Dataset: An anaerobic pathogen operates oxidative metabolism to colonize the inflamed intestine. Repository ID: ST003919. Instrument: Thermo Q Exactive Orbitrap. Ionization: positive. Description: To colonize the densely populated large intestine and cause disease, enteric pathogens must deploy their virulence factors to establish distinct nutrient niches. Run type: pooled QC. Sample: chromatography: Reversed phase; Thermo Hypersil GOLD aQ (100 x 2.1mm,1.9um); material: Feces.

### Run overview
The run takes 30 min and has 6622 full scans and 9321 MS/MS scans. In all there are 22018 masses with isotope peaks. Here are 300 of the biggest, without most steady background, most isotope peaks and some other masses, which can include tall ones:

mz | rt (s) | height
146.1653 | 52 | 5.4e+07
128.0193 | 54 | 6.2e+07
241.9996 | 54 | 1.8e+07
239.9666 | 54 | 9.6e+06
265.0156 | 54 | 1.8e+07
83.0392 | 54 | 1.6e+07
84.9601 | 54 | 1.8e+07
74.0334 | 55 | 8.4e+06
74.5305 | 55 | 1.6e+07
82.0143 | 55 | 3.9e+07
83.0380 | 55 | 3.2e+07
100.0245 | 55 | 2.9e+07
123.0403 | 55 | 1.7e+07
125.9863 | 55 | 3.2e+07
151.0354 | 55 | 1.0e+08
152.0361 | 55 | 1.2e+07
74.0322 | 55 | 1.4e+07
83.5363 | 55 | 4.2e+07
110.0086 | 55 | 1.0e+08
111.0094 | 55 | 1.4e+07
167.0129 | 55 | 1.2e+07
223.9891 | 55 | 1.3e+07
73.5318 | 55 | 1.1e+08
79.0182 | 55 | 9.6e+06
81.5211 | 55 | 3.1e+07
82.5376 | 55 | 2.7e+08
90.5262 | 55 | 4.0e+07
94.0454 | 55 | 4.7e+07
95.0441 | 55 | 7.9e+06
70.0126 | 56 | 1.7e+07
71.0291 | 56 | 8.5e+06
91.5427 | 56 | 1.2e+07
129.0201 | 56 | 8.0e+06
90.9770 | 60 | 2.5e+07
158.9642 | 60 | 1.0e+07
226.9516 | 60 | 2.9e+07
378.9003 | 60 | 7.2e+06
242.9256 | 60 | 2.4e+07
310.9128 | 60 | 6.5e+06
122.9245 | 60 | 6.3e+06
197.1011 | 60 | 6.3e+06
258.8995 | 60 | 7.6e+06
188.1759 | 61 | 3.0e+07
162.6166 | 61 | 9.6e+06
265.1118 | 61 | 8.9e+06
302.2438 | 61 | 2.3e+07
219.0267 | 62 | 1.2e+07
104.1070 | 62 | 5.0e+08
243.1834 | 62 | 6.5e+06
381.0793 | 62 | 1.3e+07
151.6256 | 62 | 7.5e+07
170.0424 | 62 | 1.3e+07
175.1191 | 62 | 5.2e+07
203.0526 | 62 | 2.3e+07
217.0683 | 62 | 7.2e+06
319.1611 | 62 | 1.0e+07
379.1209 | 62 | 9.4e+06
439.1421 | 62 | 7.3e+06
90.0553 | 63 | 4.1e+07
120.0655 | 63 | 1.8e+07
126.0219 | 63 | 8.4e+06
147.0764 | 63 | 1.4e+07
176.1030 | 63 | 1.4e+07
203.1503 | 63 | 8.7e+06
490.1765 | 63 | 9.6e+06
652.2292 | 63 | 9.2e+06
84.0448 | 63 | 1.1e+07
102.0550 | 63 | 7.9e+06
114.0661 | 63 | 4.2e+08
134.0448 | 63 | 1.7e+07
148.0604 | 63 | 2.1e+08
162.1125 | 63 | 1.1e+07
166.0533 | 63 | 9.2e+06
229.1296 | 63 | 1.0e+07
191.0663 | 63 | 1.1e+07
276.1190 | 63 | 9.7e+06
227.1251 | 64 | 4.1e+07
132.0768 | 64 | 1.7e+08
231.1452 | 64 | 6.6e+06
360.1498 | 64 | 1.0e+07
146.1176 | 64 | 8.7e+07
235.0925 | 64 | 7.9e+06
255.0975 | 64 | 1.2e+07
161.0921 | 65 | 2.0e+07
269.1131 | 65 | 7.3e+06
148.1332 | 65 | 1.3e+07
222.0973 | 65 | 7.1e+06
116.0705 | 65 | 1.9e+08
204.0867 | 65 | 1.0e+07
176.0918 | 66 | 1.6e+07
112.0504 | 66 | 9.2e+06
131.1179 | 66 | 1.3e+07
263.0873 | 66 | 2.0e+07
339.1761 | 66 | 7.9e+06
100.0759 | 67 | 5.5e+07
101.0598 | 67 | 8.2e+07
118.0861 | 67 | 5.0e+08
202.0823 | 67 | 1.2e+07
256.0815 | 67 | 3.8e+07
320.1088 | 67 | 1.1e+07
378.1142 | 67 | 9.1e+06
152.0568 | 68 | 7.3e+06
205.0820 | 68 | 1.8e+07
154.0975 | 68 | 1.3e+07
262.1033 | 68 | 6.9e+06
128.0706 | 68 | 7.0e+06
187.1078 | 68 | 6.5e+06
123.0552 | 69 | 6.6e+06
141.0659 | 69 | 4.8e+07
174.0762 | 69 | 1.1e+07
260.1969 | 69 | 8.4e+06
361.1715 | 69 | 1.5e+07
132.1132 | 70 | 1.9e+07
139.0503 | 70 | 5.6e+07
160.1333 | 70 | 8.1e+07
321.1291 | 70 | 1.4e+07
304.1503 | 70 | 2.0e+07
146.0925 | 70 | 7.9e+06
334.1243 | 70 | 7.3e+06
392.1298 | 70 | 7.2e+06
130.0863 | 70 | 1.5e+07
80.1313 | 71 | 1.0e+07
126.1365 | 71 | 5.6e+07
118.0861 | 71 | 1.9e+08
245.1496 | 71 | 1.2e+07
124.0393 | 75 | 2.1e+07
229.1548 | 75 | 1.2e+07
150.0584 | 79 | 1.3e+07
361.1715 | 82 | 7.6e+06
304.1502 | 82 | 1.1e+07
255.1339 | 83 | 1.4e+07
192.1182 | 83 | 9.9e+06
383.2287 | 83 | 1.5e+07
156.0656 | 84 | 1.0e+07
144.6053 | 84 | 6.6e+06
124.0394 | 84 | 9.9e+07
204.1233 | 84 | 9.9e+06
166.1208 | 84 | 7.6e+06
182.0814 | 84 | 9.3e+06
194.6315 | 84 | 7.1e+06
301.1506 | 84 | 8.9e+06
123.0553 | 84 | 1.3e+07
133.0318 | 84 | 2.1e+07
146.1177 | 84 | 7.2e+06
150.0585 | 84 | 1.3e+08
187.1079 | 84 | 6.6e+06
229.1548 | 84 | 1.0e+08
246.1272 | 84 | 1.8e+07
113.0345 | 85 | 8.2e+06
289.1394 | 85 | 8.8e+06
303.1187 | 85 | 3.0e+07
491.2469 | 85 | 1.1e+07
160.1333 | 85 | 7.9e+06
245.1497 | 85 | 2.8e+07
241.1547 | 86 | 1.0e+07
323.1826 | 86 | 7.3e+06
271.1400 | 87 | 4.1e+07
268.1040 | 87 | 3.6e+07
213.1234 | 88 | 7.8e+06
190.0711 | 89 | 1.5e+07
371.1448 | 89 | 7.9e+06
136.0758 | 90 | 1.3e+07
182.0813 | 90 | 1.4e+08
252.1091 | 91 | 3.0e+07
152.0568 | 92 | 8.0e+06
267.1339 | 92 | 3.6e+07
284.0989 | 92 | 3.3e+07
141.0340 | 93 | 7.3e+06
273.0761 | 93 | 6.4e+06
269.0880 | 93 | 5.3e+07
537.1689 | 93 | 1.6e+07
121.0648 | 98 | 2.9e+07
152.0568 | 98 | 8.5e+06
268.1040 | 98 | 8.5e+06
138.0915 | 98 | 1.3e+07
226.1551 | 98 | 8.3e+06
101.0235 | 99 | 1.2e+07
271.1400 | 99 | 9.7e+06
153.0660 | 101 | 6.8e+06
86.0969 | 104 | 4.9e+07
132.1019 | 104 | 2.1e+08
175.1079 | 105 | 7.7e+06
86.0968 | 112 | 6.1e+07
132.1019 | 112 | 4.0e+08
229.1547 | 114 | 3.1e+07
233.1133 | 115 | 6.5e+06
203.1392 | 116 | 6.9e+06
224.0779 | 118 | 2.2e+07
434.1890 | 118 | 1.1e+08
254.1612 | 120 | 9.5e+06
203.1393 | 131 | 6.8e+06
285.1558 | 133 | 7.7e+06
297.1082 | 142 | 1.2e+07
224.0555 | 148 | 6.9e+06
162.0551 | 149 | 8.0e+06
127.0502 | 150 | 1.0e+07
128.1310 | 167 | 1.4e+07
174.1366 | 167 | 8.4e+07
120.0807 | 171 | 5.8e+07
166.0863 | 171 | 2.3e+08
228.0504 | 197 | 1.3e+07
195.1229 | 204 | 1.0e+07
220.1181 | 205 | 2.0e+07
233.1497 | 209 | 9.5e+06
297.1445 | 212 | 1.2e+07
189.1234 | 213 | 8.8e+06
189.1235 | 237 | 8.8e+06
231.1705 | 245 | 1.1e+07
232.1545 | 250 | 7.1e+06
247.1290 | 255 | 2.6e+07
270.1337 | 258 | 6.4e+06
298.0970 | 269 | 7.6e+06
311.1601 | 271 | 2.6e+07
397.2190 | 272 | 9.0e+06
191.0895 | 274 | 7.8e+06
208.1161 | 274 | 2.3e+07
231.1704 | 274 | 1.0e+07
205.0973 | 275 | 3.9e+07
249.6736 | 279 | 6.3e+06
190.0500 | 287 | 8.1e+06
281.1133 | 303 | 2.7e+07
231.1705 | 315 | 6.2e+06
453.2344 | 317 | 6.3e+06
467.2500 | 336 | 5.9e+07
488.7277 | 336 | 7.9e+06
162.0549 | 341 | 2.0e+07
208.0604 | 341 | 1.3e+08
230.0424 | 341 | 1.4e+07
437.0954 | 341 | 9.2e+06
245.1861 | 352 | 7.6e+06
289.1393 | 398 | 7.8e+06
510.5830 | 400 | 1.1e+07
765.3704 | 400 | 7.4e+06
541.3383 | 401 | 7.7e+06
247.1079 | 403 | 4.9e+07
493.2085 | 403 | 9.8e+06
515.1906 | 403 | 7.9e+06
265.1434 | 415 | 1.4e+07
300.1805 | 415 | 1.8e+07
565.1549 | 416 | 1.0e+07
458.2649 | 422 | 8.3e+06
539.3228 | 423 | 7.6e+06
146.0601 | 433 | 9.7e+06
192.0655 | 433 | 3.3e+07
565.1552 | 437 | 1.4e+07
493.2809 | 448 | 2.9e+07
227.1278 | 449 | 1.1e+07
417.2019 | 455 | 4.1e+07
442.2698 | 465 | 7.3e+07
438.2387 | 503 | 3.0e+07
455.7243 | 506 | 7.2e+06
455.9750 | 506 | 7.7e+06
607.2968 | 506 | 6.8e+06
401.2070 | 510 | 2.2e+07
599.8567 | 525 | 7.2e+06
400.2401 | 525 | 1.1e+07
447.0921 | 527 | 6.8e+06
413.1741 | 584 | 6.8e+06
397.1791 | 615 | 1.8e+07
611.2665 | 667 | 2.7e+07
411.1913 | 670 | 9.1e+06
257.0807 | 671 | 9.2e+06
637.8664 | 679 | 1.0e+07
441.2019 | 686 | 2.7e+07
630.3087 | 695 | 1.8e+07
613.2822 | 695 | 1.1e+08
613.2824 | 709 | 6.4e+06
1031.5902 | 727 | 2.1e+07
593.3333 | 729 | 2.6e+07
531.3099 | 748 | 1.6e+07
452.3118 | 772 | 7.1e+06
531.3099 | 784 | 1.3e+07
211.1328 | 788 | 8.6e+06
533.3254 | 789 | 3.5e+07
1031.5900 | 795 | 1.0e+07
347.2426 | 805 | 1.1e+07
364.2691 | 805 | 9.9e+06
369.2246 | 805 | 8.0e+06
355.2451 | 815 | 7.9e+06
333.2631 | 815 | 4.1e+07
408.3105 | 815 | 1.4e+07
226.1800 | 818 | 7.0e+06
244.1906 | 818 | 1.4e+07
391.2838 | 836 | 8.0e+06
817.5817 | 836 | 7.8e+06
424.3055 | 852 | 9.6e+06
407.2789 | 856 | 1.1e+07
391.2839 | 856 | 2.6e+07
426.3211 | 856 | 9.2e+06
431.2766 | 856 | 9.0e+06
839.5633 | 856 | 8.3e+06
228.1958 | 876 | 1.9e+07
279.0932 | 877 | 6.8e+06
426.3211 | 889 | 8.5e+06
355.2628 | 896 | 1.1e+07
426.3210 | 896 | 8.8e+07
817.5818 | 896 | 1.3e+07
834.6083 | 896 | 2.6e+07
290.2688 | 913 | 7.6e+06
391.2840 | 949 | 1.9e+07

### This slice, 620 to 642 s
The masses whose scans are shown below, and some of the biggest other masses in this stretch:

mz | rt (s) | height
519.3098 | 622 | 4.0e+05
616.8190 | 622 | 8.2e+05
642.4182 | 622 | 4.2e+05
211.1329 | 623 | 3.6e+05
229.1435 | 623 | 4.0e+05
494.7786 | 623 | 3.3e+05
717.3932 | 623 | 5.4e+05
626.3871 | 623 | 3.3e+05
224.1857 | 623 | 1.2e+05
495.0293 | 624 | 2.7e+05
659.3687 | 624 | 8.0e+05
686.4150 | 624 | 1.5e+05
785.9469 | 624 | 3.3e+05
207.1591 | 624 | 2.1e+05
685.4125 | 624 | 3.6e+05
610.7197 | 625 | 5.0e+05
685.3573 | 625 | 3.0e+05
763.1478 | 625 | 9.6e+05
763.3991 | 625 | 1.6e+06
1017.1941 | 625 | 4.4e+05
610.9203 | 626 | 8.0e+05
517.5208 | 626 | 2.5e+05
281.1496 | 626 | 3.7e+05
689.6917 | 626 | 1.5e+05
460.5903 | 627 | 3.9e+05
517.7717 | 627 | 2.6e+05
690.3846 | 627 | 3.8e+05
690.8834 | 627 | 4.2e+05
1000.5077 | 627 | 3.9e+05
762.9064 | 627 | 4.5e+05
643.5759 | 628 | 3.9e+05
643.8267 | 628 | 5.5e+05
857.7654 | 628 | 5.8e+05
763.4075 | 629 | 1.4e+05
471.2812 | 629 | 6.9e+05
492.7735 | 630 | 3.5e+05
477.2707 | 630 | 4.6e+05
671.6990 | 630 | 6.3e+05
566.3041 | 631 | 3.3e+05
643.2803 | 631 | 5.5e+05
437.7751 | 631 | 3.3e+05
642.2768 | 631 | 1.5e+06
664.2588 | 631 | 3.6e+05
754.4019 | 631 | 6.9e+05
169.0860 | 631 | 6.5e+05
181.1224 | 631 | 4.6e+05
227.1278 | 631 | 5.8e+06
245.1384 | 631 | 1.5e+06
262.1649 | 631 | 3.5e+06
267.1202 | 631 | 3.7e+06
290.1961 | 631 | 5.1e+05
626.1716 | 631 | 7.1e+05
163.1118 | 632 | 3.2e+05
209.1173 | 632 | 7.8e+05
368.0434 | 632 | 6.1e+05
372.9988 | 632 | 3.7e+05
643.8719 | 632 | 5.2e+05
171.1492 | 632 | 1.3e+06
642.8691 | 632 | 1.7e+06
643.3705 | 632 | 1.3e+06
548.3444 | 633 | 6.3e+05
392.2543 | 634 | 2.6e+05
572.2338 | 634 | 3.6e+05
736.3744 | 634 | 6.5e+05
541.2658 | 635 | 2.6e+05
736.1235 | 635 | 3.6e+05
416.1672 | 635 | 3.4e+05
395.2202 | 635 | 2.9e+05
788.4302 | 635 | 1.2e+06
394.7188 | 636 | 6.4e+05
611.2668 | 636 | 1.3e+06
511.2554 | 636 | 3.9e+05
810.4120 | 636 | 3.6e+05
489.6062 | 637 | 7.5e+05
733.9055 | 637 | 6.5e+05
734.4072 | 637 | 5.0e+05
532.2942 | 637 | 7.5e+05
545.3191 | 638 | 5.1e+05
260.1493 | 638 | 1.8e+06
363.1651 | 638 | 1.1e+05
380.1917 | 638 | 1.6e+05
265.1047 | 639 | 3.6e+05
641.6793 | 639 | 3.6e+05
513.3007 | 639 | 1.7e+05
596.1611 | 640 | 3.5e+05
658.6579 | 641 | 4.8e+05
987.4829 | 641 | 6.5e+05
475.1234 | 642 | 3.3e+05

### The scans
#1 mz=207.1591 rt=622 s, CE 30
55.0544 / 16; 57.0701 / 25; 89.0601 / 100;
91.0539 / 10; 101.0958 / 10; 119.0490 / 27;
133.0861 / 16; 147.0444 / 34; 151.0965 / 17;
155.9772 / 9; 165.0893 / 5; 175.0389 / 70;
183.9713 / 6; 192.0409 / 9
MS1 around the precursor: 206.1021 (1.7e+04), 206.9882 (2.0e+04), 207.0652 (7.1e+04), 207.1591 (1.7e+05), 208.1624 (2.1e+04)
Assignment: Tentatively Triethylene glycol monobutyl ether, CCCCOCCOCCOCCO (C10H22O4, [M+H]+). Estimated probability 0.53.
Structure candidates for C10H22O4 [M+H]+, most likely first: Triethylene glycol monobutyl ether, CCCCOCCOCCOCCO, p=0.53 | none of these, p=0.47
Fragment ions: 55.0544: C4H7+ | 57.0701: C4H9+ | 89.0601: C4H9O2+ | 91.0539: C7H7+ | 101.0958: C6H13O+ | 133.0861: C6H13O3+ | 151.0965: C6H15O4+

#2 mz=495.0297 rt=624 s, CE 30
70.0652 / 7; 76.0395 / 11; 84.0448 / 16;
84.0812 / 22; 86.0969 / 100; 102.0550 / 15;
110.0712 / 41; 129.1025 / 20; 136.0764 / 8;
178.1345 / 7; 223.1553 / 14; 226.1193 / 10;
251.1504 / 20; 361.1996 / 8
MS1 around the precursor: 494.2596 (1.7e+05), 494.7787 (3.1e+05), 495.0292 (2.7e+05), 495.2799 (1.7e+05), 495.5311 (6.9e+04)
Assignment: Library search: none. No formula scored well. Low-mass fragments fit 129.1025 C6H13N2O+, 110.0712 C5H8N3+, 102.0550 C4H8NO2+, 86.0969 C5H12N+, 84.0812 C5H10N+, 84.0448 C4H6NO+, 76.0395 C2H6NO2+, 70.0652 C4H8N+. Commonly read as 110.0712 (histidine immonium), 86.0969 (leucine or isoleucine immonium), 84.0812 (lysine or pipecolate immonium), though other structures fit. The spectrum may be mixed.

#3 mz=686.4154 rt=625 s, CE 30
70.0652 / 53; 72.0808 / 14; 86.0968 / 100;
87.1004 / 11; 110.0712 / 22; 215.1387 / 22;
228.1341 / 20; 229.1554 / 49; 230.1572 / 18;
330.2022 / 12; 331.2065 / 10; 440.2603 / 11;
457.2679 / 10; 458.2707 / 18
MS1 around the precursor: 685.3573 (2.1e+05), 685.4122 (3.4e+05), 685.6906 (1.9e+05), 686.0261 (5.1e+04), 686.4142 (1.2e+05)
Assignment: C32H57N6O10+; most likely C32H56N6O10 as [M+H]+. No structure assigned. What was isolated is the M+1 isotope of that ion. Estimated probability 0.90.

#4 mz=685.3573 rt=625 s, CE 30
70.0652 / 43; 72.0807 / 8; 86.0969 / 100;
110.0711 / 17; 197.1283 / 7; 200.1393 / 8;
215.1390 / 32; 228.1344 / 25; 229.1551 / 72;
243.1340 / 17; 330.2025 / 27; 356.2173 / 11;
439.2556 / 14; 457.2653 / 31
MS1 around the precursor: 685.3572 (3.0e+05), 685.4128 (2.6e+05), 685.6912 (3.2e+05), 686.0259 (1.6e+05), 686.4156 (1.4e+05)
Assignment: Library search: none. No formula scored well. Low-mass fragments fit 110.0711 C5H8N3+, 86.0969 C5H12N+, 72.0807 C4H10N+, 70.0652 C4H8N+. Commonly read as 110.0711 (histidine immonium), 86.0969 (leucine or isoleucine immonium), 70.0652 (proline immonium), though other structures fit. The spectrum may be mixed.

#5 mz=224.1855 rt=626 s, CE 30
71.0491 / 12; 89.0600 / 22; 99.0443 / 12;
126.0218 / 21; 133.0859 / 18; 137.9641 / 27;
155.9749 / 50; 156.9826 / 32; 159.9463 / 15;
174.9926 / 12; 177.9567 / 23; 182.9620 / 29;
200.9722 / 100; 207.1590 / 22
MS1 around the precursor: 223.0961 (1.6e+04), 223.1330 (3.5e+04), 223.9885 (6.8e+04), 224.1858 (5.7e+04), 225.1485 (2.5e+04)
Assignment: Appears at about the same time as scan 1, and the two masses fit one molecule, C10H22O4, as [M+H]+ there and [M+NH4]+ here. So this ion is probably C10H26NO4+.

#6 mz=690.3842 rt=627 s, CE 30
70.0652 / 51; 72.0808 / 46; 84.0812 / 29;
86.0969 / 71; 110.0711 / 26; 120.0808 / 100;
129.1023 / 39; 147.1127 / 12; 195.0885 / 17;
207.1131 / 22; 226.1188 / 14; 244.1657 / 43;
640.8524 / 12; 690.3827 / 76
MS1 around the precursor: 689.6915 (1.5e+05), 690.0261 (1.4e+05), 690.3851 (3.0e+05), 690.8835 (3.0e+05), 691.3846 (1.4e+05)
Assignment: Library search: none. No formula scored well. Low-mass fragments fit 147.1127 C6H15N2O2+, 129.1023 C6H13N2O+, 120.0808 C8H10N+, 110.0711 C5H8N3+, 86.0969 C5H12N+, 84.0812 C5H10N+, 72.0808 C4H10N+, 70.0652 C4H8N+. Commonly read as 120.0808 (phenylalanine immonium), 110.0711 (histidine immonium), 86.0969 (leucine or isoleucine immonium), though other structures fit. The spectrum may be mixed.

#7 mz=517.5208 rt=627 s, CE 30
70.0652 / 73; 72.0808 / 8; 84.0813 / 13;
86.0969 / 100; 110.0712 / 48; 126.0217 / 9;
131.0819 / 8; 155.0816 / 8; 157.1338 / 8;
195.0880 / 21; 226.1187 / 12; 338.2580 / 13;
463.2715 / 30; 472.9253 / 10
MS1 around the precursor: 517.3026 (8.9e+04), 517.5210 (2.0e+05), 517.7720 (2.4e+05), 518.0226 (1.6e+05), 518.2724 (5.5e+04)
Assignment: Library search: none. No formula scored well. Low-mass fragments fit 157.1338 C8H17N2O+, 155.0816 C7H11N2O2+, 131.0819 C5H11N2O2+, 110.0712 C5H8N3+, 86.0969 C5H12N+, 84.0813 C5H10N+, 72.0808 C4H10N+, 70.0652 C4H8N+. Commonly read as 110.0712 (histidine immonium), 86.0969 (leucine or isoleucine immonium), 70.0652 (proline immonium), though other structures fit. The spectrum may be mixed.

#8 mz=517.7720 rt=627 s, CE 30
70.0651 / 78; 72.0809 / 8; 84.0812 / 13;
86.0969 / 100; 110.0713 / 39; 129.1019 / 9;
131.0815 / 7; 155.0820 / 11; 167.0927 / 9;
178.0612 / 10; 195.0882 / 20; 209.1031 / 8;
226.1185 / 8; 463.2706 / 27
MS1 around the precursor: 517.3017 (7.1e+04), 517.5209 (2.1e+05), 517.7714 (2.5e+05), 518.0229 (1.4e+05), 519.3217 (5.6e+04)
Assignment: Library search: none. No formula scored well. Low-mass fragments fit 167.0927 C7H11N4O+, 155.0820 C7H11N2O2+, 131.0815 C5H11N2O2+, 129.1019 C6H13N2O+, 110.0713 C5H8N3+, 86.0969 C5H12N+, 84.0812 C5H10N+, 72.0809 C4H10N+, 70.0651 C4H8N+. Commonly read as 110.0713 (histidine immonium), 86.0969 (leucine or isoleucine immonium), 70.0651 (proline immonium), though other structures fit. The spectrum may be mixed.

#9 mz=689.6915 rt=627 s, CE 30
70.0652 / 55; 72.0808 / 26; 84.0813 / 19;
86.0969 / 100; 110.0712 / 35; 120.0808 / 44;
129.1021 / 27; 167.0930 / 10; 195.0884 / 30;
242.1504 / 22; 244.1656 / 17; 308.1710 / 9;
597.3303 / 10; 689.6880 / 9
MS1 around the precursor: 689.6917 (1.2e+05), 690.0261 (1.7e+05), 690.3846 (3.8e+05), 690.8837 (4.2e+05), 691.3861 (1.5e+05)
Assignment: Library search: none. Tentative formulas, best first: C45H89N2O2+, score 0.49. Low-mass fragments fit 167.0930 C7H11N4O+, 129.1021 C6H13N2O+, 120.0808 C8H10N+, 110.0712 C5H8N3+, 86.0969 C5H12N+, 84.0813 C5H10N+, 72.0808 C4H10N+, 70.0652 C4H8N+. Commonly read as 120.0808 (phenylalanine immonium), 110.0712 (histidine immonium), 86.0969 (leucine or isoleucine immonium), though other structures fit. The spectrum may be mixed.

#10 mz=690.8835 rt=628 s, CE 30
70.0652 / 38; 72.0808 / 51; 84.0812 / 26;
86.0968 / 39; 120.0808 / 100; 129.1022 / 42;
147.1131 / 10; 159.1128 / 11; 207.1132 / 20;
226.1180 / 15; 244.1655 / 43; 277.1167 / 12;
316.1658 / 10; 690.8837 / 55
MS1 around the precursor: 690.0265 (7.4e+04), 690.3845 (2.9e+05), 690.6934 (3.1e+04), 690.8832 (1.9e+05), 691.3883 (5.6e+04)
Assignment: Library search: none. No formula scored well. Low-mass fragments fit 159.1128 C7H15N2O2+, 147.1131 C6H15N2O2+, 129.1022 C6H13N2O+, 120.0808 C8H10N+, 86.0968 C5H12N+, 84.0812 C5H10N+, 72.0808 C4H10N+, 70.0652 C4H8N+. Commonly read as 120.0808 (phenylalanine immonium), 86.0968 (leucine or isoleucine immonium), 84.0812 (lysine or pipecolate immonium), though other structures fit. The spectrum may be mixed.

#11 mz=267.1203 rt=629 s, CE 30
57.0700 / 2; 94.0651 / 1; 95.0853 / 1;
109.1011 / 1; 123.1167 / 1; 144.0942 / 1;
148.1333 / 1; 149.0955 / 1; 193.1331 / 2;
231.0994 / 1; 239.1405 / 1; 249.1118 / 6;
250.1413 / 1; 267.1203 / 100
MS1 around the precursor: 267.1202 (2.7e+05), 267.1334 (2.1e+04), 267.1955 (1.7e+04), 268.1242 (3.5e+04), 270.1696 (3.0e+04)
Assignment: Composition C12H20NaO5+; not identified further. Another ion of the same compound would help confirm this.

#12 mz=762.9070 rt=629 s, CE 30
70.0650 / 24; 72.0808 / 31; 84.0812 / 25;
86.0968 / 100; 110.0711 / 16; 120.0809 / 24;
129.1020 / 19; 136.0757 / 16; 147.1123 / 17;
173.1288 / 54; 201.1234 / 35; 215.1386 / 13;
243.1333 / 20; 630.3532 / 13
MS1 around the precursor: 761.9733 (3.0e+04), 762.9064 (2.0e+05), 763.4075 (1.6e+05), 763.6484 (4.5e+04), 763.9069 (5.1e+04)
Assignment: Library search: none. No formula scored well. Low-mass fragments fit 173.1288 C8H17N2O2+, 136.0757 C8H10NO+, 129.1020 C6H13N2O+, 120.0809 C8H10N+, 110.0711 C5H8N3+, 86.0968 C5H12N+, 84.0812 C5H10N+, 72.0808 C4H10N+, 70.0650 C4H8N+. Commonly read as 136.0757 (tyrosine immonium), 120.0809 (phenylalanine immonium), 110.0711 (histidine immonium), though other structures fit. The spectrum may be mixed.

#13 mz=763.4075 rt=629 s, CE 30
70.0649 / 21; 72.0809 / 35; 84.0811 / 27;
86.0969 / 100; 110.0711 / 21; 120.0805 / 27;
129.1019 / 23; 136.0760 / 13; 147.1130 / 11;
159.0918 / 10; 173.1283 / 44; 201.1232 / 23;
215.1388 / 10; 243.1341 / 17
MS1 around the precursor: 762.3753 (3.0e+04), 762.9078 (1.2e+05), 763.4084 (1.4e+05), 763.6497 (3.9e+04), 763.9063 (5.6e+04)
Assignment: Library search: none. No formula scored well. Low-mass fragments fit 173.1283 C8H17N2O2+, 159.0918 C10H11N2+, 147.1130 C6H15N2O2+, 136.0760 C8H10NO+, 129.1019 C6H13N2O+, 120.0805 C8H10N+, 110.0711 C5H8N3+, 86.0969 C5H12N+, 84.0811 C5H10N+, 72.0809 C4H10N+, 70.0649 C4H8N+. Commonly read as 120.0805 (phenylalanine immonium), 110.0711 (histidine immonium), 86.0969 (leucine or isoleucine immonium), though other structures fit. The spectrum may be mixed.

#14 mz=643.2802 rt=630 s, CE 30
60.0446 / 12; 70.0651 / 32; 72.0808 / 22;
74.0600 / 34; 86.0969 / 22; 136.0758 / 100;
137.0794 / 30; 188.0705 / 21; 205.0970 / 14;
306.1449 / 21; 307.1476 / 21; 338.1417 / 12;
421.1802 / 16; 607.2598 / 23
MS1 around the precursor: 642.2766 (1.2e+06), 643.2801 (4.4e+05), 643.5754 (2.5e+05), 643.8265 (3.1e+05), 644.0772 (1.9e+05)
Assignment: C31H40N5O10+; most likely C31H39N5O10 as [M+H]+. No structure assigned. What was isolated is the M+1 isotope of that ion. Estimated probability 0.92. The spectrum may be mixed.

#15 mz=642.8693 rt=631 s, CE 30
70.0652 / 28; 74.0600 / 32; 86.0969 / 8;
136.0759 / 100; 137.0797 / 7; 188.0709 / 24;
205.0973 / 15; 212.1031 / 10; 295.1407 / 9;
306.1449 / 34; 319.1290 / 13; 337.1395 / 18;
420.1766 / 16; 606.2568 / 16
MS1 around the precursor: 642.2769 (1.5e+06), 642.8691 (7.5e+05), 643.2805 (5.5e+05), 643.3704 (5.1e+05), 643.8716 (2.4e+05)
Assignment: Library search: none. No formula scored well. Low-mass fragments fit 136.0759 C8H10NO+, 86.0969 C5H12N+, 74.0600 C3H8NO+, 70.0652 C4H8N+. Commonly read as 136.0759 (tyrosine immonium), 70.0652 (proline immonium), though other structures fit. The spectrum may be mixed.

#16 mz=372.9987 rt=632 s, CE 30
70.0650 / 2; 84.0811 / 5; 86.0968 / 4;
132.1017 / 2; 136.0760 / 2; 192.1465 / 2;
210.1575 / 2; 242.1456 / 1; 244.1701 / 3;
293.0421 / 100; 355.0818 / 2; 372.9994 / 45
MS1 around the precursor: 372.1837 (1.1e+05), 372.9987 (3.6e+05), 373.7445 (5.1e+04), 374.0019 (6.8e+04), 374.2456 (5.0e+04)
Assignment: C15H10NaO8S+; most likely C15H10O8S as [M+Na]+. No structure assigned. Another ion of the same compound would help confirm this. Estimated probability 0.89.
Fragment ions: 293.0421: C15H10NaO5+ | 372.9994: precursor

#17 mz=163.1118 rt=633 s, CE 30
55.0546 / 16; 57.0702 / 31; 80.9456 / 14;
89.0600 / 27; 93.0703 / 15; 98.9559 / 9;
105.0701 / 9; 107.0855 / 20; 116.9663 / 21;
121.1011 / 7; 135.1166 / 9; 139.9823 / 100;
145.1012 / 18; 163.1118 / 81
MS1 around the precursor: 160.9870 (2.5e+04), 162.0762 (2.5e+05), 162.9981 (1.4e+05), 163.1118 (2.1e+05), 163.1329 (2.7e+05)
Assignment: Composition C11H15O+; not identified further. The spectrum may be mixed.

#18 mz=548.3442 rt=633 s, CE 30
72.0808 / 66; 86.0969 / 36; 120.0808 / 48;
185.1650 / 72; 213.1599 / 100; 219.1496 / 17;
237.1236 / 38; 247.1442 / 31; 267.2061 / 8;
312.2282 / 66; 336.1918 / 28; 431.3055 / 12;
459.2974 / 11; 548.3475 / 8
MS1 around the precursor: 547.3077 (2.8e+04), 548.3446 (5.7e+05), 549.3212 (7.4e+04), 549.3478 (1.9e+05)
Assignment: C28H46N5O6+; most likely C28H45N5O6 as [M+H]+. No structure assigned. Estimated probability 0.85.
Fragment ions: 72.0808: C4H10N+ | 86.0969: C5H12N+ | 120.0808: C8H10N+ | 185.1650: C10H21N2O+ | 213.1599: C11H21N2O2+ | 219.1496: C13H19N2O+ | 237.1236: C12H17N2O3+ | 247.1442: C14H19N2O2+ | 267.2061: C15H27N2O2+ | 312.2282: C16H30N3O3+ | 336.1918: C17H26N3O4+ | 431.3055: C27H37N5+• | 459.2974: C25H39N4O4+ | 548.3475: precursor

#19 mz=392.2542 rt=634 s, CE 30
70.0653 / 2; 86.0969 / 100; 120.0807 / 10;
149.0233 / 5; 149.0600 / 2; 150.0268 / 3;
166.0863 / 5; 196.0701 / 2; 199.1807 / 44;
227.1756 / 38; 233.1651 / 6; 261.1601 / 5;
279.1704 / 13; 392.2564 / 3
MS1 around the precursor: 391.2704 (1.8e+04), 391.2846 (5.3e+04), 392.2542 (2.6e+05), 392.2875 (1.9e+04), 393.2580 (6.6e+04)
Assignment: Tentatively Leu-Leu-Phe, CC(C)CC(N)C(=O)NC(CC(C)C)C(=O)NC(Cc1ccccc1)C(=O)O or a related isomer (C21H33N3O4, [M+H]+). Estimated probability 0.52.
Structure candidates for C21H33N3O4 [M+H]+, most likely first: Leu-Leu-Phe, CC(C)CC(N)C(=O)NC(CC(C)C)C(=O)NC(Cc1ccccc1)C(=O)O, p=0.19 | Ile-Leu-Phe, CCC(C)C(N)C(=O)NC(CC(C)C)C(=O)NC(Cc1ccccc1)C(=O)O, p=0.05 | Leu-Ile-Phe, CCC(C)C(NC(=O)C(N)CC(C)C)C(=O)NC(Cc1ccccc1)C(=O)O, p=0.05 | Ile-Ile-Phe, CCC(C)C(N)C(=O)NC(C(=O)NC(Cc1ccccc1)C(=O)O)C(C)CC, p=0.04 | none of these, p=0.67
Fragment ions: 86.0969: C5H12N+ | 120.0807: C8H10N+ | 149.0233: C8H5O3+ | 166.0863: C9H12NO2+ | 199.1807: C11H23N2O+ | 227.1756: C12H23N2O2+ | 233.1651: C14H21N2O+ | 261.1601: C15H21N2O2+ | 279.1704: C15H23N2O3+ | 392.2564: precursor

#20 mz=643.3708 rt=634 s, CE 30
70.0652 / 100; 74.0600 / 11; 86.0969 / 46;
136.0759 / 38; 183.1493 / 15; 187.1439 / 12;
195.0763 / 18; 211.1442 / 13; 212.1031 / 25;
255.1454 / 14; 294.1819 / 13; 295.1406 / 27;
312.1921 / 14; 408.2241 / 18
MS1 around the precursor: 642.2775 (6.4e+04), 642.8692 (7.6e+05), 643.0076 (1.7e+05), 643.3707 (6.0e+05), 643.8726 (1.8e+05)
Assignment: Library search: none. No formula scored well. Low-mass fragments fit 136.0759 C8H10NO+, 86.0969 C5H12N+, 74.0600 C3H8NO+, 70.0652 C4H8N+. Commonly read as 136.0759 (tyrosine immonium), 86.0969 (leucine or isoleucine immonium), 70.0652 (proline immonium), though other structures fit. The spectrum may be mixed.

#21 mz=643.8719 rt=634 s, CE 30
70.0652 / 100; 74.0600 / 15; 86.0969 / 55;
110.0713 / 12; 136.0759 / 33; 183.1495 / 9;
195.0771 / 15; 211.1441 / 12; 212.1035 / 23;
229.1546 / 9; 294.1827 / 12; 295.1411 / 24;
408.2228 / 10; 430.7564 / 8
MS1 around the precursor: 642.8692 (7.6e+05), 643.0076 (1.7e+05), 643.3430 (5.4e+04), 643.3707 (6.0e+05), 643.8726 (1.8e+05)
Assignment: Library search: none. No formula scored well. Low-mass fragments fit 136.0759 C8H10NO+, 110.0713 C5H8N3+, 86.0969 C5H12N+, 74.0600 C3H8NO+, 70.0652 C4H8N+. Commonly read as 136.0759 (tyrosine immonium), 86.0969 (leucine or isoleucine immonium), 70.0652 (proline immonium), though other structures fit. The spectrum may be mixed.

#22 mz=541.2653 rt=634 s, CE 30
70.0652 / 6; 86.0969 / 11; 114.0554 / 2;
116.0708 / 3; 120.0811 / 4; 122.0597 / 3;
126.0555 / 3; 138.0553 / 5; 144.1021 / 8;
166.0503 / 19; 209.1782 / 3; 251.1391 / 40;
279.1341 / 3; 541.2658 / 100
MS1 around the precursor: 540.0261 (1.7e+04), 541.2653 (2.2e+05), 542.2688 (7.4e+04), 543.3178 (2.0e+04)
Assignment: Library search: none. Tentative formulas, best first: C28H37N4O7+, score 0.17. Low-mass fragments fit 144.1021 C7H14NO2+, 138.0553 C7H8NO2+, 126.0555 C6H8NO2+, 122.0597 C7H8NO+, 120.0811 C8H10N+, 116.0708 C5H10NO2+, 114.0554 C5H8NO2+, 86.0969 C5H12N+, 70.0652 C4H8N+. Commonly read as 86.0969 (leucine or isoleucine immonium), 70.0652 (proline immonium), though other structures fit.

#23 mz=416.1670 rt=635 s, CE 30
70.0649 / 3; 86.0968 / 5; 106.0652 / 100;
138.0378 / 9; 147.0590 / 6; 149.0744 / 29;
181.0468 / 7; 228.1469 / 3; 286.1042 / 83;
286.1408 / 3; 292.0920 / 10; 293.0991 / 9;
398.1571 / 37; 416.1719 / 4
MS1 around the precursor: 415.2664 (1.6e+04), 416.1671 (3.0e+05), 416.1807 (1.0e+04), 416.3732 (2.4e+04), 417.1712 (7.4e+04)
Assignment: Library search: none. Tentative formulas, best first: C18H30N3O4S2+, score 0.57. If right, neutral C18H29N3O4S2, [M+H]+. If C18H30N3O4S2+: assigned ions: 398.1571 C18H28N3O3S2+, 293.0991 C11H21N2O3S2+, 286.1042 C12H20N3OS2+, 181.0468 C5H13N2OS2+, 149.0744 C5H13N2OS+, 147.0590 C5H11N2OS+, 138.0378 C7H8NS+, 106.0652 C7H8N+, 86.0968 C5H12N+. Mass differences fit H2O to 398.1571.

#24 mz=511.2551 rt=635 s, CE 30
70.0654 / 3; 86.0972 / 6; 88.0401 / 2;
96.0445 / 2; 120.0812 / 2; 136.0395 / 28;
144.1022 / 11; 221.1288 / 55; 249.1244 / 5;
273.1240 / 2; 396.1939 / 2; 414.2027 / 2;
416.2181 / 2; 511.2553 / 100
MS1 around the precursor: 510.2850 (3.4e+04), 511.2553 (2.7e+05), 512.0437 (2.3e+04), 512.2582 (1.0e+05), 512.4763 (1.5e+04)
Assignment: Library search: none. Tentative formulas, best first: C27H35N4O6+, score 0.24. Low-mass fragments fit 144.1022 C7H14NO2+, 70.0654 C4H8N+.

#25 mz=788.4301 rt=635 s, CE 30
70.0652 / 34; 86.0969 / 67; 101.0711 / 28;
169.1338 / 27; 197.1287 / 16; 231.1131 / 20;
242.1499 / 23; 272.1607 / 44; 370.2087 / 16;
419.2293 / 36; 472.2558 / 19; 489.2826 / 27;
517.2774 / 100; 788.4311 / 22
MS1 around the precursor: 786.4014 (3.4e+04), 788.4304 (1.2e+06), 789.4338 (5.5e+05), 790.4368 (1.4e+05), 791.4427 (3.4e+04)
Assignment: C37H58N9O10+; most likely C37H57N9O10 as [M+H]+. No structure assigned. Estimated probability 0.79. Class: Polypeptides.
Fragment ions: 70.0652: C4H8N+ | 86.0969: C5H12N+ | 101.0711: C4H9N2O+ | 169.1338: C9H17N2O+ | 197.1287: C10H17N2O2+ | 231.1131: C13H15N2O2+ | 242.1499: C11H20N3O3+ | 272.1607: C12H22N3O4+ | 370.2087: C16H28N5O5+ | 788.4311: precursor

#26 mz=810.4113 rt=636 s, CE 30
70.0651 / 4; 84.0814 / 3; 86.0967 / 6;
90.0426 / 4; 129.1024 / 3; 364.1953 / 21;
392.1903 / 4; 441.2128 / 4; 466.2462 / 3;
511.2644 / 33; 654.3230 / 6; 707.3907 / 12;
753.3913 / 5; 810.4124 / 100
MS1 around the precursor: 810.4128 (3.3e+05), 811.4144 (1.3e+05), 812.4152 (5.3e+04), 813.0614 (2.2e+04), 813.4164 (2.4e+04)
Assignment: Comes out with scan 25, and together they fit one molecule, C37H57N9O10, as [M+H]+ there and [M+Na]+ here. That would make the ion C37H57N9NaO10+.
Fragment ions: 70.0651: C4H8N+ | 84.0814: C5H10N+ | 86.0967: C5H12N+ | 129.1024: C6H13N2O+ | 810.4124: precursor

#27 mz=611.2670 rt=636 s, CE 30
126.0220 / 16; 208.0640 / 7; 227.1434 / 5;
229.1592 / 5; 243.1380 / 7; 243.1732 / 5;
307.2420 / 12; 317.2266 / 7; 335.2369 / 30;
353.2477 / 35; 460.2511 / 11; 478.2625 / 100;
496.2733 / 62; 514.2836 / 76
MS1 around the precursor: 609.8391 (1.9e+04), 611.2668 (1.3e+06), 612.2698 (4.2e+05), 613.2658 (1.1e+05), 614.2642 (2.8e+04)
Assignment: C26H47N2O10S2+; most likely C26H43NO10S2 as [M+NH4]+. No structure assigned.

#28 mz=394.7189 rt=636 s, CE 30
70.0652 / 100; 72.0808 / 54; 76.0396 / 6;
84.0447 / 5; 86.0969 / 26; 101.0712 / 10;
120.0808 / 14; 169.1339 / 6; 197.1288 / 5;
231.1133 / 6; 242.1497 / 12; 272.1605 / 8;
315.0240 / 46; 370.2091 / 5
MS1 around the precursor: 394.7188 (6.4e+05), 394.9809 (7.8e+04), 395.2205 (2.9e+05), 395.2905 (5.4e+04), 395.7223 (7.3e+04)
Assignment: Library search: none. No formula scored well. Low-mass fragments fit 169.1339 C9H17N2O+, 120.0808 C8H10N+, 101.0712 C4H9N2O+, 86.0969 C5H12N+, 76.0396 C2H6NO2+, 72.0808 C4H10N+, 70.0652 C4H8N+. Commonly read as 86.0969 (leucine or isoleucine immonium), 70.0652 (proline immonium), though other structures fit.

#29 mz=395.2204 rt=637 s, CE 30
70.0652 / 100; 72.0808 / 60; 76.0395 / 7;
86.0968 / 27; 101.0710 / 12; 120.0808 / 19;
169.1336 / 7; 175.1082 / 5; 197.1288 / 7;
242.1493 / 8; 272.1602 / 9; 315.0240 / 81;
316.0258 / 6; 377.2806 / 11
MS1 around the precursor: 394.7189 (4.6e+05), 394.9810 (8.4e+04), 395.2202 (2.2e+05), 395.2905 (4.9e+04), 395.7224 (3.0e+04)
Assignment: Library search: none. No formula scored well. Low-mass fragments fit 169.1336 C9H17N2O+, 120.0808 C8H10N+, 101.0710 C4H9N2O+, 86.0968 C5H12N+, 76.0395 C2H6NO2+, 72.0808 C4H10N+, 70.0652 C4H8N+. Commonly read as 120.0808 (phenylalanine immonium), 86.0968 (leucine or isoleucine immonium), 70.0652 (proline immonium), though other structures fit. The spectrum may be mixed.

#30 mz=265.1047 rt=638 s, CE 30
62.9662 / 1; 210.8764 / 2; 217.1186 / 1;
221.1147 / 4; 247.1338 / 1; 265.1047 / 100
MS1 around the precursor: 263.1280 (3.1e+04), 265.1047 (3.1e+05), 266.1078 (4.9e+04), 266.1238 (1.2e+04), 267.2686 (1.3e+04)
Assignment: Ion formula probably C12H18NaO5+.

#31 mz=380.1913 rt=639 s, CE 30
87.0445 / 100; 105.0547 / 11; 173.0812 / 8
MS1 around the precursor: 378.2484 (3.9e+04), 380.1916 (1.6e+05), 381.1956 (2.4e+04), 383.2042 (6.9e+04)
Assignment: Ion formula probably C16H30NO9+. Estimated probability 0.85.
Fragment ions: 87.0445: C4H7O2+ | 105.0547: C4H9O3+ | 173.0812: C8H13O4+

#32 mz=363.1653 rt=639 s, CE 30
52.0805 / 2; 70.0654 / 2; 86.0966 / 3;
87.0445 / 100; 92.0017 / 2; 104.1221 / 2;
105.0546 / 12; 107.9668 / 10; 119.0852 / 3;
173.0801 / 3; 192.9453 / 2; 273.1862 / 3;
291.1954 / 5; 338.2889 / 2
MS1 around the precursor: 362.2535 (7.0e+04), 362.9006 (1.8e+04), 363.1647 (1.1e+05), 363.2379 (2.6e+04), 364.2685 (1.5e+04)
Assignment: C16H27O9+; most likely C16H26O9 as [M+H]+. No structure assigned. Estimated probability 0.85.
Structure candidates, most likely first: CC(O)CC(=O)OC(C)CC(=O)OC(C)CC(=O)OC(C)CC(=O)O as [M+H]+, p=0.48 | CC(O)CC(=O)OCC(O)C(COC(=O)CC(C)O)OC(=O)CC(C)O as [M+H-H2O]+, p=0.04 | CC(O)CC(=O)OCC(OC(=O)CC(C)O)C(CO)OC(=O)CC(C)O as [M+H-H2O]+, p=0.03 | none of these, p=0.45
Fragment ions: 87.0445: C4H7O2+ | 105.0546: C4H9O3+

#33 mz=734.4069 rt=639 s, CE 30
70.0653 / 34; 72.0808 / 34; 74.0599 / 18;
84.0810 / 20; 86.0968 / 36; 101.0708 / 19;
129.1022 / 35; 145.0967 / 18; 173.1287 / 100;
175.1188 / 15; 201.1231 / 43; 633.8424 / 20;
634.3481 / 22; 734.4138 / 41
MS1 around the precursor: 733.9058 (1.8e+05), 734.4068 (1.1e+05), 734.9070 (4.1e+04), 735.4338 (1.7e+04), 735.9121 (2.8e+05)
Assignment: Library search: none. No formula scored well. Low-mass fragments fit 173.1287 C8H17N2O2+, 129.1022 C6H13N2O+, 101.0708 C4H9N2O+, 86.0968 C5H12N+, 84.0810 C5H10N+, 74.0599 C3H8NO+, 72.0808 C4H10N+, 70.0653 C4H8N+. Commonly read as 86.0968 (leucine or isoleucine immonium), 84.0810 (lysine or pipecolate immonium), 70.0653 (proline immonium), though other structures fit. The spectrum may be mixed.

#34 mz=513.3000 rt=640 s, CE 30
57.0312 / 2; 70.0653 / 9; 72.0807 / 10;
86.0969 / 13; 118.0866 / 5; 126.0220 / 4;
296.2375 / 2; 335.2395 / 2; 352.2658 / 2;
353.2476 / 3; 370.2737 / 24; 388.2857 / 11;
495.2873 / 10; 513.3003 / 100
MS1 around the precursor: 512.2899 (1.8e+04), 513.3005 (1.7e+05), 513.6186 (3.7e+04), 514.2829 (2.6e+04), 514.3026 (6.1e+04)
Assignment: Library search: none. No formula scored well. Low-mass fragments fit 118.0866 C5H12NO2+, 86.0969 C5H12N+, 72.0807 C4H10N+, 70.0653 C4H8N+. Commonly read as 86.0969 (leucine or isoleucine immonium), 70.0653 (proline immonium), though other structures fit.

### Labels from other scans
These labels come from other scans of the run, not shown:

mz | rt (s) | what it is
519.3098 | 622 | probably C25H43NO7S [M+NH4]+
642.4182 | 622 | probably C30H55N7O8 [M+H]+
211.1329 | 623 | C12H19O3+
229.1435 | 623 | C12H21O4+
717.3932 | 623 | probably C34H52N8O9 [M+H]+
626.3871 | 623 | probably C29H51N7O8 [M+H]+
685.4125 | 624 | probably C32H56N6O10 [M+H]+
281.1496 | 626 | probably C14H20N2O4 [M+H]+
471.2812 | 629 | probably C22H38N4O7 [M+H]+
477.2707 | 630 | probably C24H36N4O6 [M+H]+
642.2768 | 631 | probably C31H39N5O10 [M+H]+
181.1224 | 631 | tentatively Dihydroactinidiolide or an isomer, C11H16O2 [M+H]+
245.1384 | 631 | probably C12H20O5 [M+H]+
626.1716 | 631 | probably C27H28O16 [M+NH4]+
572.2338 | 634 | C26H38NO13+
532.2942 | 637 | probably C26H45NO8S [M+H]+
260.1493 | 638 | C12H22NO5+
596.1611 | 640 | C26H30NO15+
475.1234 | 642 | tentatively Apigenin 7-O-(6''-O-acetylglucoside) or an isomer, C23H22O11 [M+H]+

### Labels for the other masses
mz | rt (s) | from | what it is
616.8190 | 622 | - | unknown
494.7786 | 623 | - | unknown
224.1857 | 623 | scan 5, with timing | probably [M+NH4]+ of the molecule that gives 207.1591 (tentatively Triethylene glycol monobutyl ether), usually a lab contaminant
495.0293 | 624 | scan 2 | unknown
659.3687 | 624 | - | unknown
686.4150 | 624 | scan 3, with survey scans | probably an isotope peak of 685.4125
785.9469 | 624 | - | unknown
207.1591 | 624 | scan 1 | tentatively Triethylene glycol monobutyl ether, C10H22O4 [M+H]+, usually a lab contaminant
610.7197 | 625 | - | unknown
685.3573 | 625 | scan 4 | unknown
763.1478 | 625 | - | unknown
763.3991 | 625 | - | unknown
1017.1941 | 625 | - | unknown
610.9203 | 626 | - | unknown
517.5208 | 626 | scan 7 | unknown
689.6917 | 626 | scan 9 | unknown
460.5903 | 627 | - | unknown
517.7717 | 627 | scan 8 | unknown
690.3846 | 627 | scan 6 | unknown
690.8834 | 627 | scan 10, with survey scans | probably an isotope peak of 690.3846
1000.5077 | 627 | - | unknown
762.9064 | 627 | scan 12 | unknown
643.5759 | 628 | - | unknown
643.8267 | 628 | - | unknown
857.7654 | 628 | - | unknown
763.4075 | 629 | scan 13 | unknown
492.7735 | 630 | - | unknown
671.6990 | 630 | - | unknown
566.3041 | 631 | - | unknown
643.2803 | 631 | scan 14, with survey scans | probably an isotope peak of 642.2768
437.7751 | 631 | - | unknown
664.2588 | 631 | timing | probably [M+Na]+ of the molecule that gives 642.2768 (C31H39N5O10)
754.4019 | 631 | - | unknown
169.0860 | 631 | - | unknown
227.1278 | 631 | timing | probably [M+H-H2O]+ of the molecule that gives 245.1384 (C12H20O5)
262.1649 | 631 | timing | probably [M+NH4]+ of the molecule that gives 245.1384 (C12H20O5)
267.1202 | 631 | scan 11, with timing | probably [M+Na]+ of the molecule that gives 245.1384 (C12H20O5)
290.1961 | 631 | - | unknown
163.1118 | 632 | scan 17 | probably C11H15O+ (the spectrum may be mixed)
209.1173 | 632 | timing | probably [M+H-2H2O]+ of the molecule that gives 245.1384 (C12H20O5)
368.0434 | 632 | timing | probably [M+NH4]+ of the molecule that gives 372.9988 (C15H10O8S)
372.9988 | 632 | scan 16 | probably C15H10O8S [M+Na]+
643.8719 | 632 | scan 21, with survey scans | probably an isotope peak of 642.8691
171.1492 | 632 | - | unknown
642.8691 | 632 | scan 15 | unknown
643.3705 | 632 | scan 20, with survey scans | probably an isotope peak of 642.8691
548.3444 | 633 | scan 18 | probably C28H45N5O6 [M+H]+
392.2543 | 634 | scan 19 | tentatively Leu-Leu-Phe or an isomer, C21H33N3O4 [M+H]+
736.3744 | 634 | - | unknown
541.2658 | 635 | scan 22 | unknown
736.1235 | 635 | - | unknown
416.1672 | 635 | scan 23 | unknown
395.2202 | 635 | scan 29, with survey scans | probably an isotope peak of 394.7188
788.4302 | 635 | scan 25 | probably C37H57N9O10 [M+H]+
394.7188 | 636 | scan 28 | unknown
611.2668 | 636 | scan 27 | probably C26H43NO10S2 [M+NH4]+
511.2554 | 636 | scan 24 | unknown
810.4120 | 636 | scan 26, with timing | probably [M+Na]+ of the molecule that gives 788.4302 (C37H57N9O10)
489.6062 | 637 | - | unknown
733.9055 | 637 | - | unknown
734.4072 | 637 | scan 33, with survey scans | probably an isotope peak of 733.9055
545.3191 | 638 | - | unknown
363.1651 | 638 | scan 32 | probably C16H26O9 [M+H]+
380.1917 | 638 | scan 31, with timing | probably [M+NH4]+ of the molecule that gives 363.1651 (C16H26O9)
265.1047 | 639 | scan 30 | tentatively C12H18NaO5+
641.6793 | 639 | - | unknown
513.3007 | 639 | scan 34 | unknown
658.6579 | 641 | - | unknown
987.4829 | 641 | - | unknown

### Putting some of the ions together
- At 624 s, 2 masses probably come from one molecule, tentatively Triethylene glycol monobutyl ether (C10H22O4), usually a lab contaminant: 207.1591 [M+H]+ and 224.1857 [M+NH4]+.
- At 631 s, 2 masses probably come from one molecule, C31H39N5O10: 642.2768 [M+H]+ and 664.2588 [M+Na]+.
- At 631 s, 5 masses probably come from one molecule, C12H20O5: 245.1384 [M+H]+, 267.1202 [M+Na]+, 262.1649 [M+NH4]+, 227.1278 [M+H-H2O]+ and 209.1173 [M+H-2H2O]+.
- At 632 s, 2 masses probably come from one molecule, C15H10O8S: 372.9988 [M+Na]+ and 368.0434 [M+NH4]+.
- At 635 s, 2 masses probably come from one molecule, C37H57N9O10: 788.4302 [M+H]+ and 810.4120 [M+Na]+.
- At 638 s, 2 masses probably come from one molecule, C16H26O9: 363.1651 [M+H]+ and 380.1917 [M+NH4]+.